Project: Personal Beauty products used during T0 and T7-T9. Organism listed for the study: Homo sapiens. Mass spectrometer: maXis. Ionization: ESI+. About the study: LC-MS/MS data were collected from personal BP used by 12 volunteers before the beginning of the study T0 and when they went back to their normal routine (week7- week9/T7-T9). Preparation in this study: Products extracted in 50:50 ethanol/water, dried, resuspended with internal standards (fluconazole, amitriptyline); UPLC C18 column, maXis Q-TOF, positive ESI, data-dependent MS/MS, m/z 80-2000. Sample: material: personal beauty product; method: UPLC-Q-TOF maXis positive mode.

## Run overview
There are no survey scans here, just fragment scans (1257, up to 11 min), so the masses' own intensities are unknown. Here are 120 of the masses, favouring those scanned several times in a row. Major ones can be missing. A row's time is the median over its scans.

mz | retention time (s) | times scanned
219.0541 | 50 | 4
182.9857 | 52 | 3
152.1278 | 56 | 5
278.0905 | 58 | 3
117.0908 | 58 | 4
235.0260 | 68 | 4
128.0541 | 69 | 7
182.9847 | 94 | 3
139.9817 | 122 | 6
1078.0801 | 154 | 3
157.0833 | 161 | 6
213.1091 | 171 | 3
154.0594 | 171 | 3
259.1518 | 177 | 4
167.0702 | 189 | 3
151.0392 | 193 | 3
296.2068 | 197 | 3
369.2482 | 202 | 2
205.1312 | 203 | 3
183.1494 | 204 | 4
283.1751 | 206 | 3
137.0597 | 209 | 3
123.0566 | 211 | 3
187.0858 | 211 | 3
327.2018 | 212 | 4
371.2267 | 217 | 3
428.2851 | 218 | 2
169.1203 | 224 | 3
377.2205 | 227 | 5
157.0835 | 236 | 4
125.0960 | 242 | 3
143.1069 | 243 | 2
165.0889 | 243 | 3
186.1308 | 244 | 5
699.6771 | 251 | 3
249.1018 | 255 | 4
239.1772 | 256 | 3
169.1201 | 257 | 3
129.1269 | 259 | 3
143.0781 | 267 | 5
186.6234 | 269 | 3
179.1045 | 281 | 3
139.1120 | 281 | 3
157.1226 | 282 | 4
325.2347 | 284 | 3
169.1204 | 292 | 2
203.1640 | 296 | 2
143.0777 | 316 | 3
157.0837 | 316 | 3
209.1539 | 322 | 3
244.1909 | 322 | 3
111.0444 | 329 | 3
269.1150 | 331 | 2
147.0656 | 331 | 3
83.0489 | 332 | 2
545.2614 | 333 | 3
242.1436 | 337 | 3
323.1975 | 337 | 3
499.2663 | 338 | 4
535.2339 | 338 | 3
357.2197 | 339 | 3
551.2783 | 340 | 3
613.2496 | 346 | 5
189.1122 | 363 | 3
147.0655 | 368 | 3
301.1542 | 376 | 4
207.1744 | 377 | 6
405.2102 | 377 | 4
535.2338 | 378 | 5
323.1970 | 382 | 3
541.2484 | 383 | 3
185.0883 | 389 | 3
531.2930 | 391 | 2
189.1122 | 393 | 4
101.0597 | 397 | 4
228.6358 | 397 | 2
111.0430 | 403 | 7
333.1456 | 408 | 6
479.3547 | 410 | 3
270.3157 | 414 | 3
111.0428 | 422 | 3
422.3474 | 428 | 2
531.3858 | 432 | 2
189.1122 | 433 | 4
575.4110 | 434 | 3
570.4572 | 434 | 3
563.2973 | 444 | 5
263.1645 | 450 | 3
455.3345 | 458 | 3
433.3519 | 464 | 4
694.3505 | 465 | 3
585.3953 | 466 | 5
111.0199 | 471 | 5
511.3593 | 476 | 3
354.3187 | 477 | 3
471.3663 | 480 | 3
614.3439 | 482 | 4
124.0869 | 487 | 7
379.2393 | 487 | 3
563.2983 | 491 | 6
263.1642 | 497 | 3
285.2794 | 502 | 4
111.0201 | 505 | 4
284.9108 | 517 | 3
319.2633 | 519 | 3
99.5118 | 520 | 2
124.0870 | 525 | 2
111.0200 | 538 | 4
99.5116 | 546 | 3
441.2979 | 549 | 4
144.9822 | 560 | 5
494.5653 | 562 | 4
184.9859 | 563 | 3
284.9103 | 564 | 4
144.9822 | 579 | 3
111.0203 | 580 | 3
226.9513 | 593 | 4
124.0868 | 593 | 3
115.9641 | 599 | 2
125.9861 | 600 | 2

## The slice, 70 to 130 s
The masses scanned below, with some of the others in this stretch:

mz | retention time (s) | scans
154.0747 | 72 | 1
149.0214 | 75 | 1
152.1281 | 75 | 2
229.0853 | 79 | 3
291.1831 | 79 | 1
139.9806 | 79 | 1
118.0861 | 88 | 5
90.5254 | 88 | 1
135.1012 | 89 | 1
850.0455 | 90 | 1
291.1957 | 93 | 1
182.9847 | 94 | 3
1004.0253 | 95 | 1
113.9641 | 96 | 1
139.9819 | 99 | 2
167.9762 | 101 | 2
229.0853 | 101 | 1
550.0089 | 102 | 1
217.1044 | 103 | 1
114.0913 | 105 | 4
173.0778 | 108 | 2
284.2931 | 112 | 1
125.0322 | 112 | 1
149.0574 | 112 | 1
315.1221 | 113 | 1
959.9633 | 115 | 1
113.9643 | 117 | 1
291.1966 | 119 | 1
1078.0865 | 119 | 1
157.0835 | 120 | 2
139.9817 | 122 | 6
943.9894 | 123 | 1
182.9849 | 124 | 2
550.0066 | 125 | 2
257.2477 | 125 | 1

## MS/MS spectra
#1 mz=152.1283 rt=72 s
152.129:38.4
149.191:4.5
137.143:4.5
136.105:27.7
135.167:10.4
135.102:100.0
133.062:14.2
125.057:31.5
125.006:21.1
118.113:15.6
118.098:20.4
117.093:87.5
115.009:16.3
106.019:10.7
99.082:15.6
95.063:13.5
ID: Ion formula C6H18NO3+; adduct and structure open. This scan alone may not settle the call.

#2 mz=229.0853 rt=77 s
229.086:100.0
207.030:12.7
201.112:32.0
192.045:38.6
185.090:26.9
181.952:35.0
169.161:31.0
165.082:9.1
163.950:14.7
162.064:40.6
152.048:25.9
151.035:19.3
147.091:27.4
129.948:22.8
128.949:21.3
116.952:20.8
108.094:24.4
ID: Ion formula C14H13O3+; adduct and structure open. This scan alone may not settle the call. Much of the strong signal is not assigned to this ion.

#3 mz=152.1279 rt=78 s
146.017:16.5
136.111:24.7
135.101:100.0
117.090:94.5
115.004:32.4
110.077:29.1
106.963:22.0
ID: Ion C6H18NO3+, likely [M+NH4]+ of C6H14O3; structure open. This scan alone may not settle the call. Estimated probability 0.91.
Annotated peaks: m/z 135.101 C6H15O3+; m/z 117.090 C6H13O2+
Chance of each structure for C6H14O3 [M+NH4]+: 1,1'-oxydi-2-propanol, CC(O)COCC(C)O: 12%; 2-(2-Ethoxyethoxy)ethanol, CCOCCOCCO: 9%; not listed: 79%

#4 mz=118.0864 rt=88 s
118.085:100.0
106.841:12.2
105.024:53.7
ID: Tentative composition C5H12NO2+. This scan alone may not settle the call.

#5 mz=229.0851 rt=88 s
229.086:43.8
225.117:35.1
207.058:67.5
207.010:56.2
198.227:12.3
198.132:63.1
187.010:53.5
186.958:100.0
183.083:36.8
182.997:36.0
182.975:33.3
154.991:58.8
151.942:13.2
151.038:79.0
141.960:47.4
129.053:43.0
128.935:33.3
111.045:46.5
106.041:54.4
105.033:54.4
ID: Tentative composition C14H13O3+. This scan alone may not settle the call. Much of the strong signal is not assigned to this ion.

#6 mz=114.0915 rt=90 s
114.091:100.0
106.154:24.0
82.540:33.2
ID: Ion formula C6H12NO+; adduct and structure open. This scan alone may not settle the call.

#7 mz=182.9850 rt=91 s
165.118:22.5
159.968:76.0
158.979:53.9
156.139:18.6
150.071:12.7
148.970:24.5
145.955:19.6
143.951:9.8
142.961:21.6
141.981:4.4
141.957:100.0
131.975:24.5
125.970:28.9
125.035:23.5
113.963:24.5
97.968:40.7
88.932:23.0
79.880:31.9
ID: Likely inorganic or metal-containing ion. This scan alone may not settle the call. Estimated probability 0.78.

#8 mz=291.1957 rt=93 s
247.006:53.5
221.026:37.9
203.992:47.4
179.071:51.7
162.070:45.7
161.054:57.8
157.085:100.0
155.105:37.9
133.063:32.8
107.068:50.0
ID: [M+H]+ of C18H26O3; best candidate, uncertain: Octinoxate, CCCCC(CC)COC(=O)C=Cc1ccc(OC)cc1. Much of the strong signal is not assigned to this ion.

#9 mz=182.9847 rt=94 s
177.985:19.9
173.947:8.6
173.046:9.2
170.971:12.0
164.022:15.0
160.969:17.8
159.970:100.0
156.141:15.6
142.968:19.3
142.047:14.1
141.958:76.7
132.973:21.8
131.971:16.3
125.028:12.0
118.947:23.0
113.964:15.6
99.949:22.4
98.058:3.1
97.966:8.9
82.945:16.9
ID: Likely inorganic or metal-containing ion. This scan alone may not settle the call. Estimated probability 0.76.

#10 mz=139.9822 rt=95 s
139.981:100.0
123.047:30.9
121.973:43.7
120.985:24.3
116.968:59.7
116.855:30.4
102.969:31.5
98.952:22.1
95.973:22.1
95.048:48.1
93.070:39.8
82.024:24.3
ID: Likely inorganic or metal-containing ion. This scan alone may not settle the call. Estimated probability 0.55.

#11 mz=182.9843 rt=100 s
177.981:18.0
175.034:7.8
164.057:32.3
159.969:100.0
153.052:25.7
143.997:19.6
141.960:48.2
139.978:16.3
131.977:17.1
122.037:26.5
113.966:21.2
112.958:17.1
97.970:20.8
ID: Likely inorganic or metal-containing ion. This scan alone may not settle the call. Estimated probability 0.75.

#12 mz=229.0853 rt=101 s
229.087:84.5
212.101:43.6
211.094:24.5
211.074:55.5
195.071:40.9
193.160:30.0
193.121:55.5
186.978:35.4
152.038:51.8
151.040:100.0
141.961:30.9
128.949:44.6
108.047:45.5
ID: Tentative composition C14H13O3+. Much of the strong signal is not assigned to this ion.

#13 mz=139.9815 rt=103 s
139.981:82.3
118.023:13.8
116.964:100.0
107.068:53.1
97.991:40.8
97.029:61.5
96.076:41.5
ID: Likely inorganic or metal-containing ion. This scan alone may not settle the call. Estimated probability 0.77.

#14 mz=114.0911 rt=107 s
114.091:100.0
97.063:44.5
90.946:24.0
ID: Ion formula C6H12NO+; adduct and structure open. This scan alone may not settle the call.

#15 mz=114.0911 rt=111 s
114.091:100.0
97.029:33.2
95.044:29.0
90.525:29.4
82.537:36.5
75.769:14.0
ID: Ion formula C6H12NO+; adduct and structure open. This scan alone may not settle the call. Much of the strong signal is not assigned to this ion.

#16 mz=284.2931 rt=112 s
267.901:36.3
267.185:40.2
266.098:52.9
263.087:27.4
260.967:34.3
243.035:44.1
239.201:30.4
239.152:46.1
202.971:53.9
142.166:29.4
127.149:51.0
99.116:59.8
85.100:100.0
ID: Tentative composition C18H38NO+. This scan alone may not settle the call. Much of the strong signal is not assigned to this ion.

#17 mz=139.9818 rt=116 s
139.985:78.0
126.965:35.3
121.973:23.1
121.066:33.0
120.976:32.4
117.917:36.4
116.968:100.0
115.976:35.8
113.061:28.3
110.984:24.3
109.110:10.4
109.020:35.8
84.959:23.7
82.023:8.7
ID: Likely inorganic or metal-containing ion. This scan alone may not settle the call. Estimated probability 0.76.

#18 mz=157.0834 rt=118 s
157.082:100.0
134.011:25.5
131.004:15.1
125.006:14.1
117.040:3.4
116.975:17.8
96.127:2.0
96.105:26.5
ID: Tentative composition C6H14NaO3+. This ion alone may not settle the call.

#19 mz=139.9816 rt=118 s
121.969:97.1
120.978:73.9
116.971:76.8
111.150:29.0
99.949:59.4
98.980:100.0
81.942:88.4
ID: Likely inorganic or metal-containing ion. This scan alone may not settle the call. Estimated probability 0.69.

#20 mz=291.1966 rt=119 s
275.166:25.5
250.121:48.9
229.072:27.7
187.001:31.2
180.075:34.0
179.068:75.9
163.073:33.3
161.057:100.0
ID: Ion formula C18H27O3+; adduct and structure open. This scan alone may not settle the call. Much of the strong signal is not assigned to this ion.

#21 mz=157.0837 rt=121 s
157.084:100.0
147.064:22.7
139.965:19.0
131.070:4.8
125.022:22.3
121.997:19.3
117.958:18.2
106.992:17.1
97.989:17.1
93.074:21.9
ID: Tentative composition C6H14NaO3+. This ion alone may not settle the call. Much of the strong signal is not assigned to this ion.

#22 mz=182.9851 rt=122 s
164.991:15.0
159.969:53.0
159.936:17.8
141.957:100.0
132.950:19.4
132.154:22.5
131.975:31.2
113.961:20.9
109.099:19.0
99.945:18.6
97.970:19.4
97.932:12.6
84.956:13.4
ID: Likely inorganic or metal-containing ion. Estimated probability 0.80.

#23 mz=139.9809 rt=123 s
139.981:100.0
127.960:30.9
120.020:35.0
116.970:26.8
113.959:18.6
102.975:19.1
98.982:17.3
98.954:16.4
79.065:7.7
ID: Likely inorganic or metal-containing ion. This scan alone may not settle the call. Estimated probability 0.76.

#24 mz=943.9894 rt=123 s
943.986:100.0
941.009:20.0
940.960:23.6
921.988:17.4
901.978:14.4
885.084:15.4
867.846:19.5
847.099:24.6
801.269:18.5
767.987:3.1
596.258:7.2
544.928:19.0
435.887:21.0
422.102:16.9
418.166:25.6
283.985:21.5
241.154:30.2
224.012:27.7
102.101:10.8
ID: Precursor loses C2H2O to 901.978. Small ions: 102.101 C4H12N3+.

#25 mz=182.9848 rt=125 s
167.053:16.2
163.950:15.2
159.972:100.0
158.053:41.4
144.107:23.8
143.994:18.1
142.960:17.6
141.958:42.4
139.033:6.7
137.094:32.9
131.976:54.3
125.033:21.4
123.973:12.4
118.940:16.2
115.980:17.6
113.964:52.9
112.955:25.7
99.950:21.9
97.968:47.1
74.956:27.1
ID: Likely inorganic or metal-containing ion. This scan alone may not settle the call. Estimated probability 0.78.

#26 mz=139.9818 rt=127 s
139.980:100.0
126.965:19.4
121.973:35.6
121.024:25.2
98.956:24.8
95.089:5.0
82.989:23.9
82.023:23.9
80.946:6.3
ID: Likely inorganic or metal-containing ion. This scan alone may not settle the call. Estimated probability 0.73.

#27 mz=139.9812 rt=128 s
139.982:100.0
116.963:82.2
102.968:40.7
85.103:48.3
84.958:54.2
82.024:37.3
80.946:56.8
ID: Likely inorganic or metal-containing ion. This scan alone may not settle the call. Estimated probability 0.73.

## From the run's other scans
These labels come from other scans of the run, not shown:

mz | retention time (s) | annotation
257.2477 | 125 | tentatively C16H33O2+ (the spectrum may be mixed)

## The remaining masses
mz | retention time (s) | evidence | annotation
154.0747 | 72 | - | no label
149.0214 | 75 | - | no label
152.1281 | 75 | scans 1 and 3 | probably C6H14O3 [M+NH4]+
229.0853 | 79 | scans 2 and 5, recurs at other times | probably C14H13O3+ (the spectrum may be mixed) (perhaps background, or a peak's tail)
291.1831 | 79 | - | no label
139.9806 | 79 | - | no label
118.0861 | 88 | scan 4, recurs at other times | tentatively C5H12NO2+ (perhaps background, or a peak's tail)
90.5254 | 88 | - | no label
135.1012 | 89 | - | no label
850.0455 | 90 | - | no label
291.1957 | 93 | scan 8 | tentatively Octinoxate, C18H26O3 [M+H]+ (the spectrum may be mixed), usually a lab contaminant
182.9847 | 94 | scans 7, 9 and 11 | probably an inorganic or metal-containing ion
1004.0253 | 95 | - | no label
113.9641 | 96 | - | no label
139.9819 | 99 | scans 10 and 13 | probably an inorganic or metal-containing ion
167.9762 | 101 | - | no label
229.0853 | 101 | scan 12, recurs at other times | tentatively C14H13O3+ (the spectrum may be mixed) (perhaps background, or a peak's tail)
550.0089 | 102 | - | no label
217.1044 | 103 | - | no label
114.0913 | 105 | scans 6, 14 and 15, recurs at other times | probably C6H12NO+ (perhaps background, or a peak's tail)
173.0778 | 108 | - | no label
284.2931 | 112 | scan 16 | tentatively C18H38NO+ (the spectrum may be mixed)
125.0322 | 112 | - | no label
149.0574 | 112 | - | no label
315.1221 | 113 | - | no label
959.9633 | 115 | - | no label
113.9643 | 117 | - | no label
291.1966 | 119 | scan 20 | probably C18H27O3+ (the spectrum may be mixed)
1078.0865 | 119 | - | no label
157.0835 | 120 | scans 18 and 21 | tentatively C6H14NaO3+
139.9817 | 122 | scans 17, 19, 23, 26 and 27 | probably an inorganic or metal-containing ion
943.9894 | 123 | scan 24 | no label
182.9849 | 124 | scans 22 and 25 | probably an inorganic or metal-containing ion
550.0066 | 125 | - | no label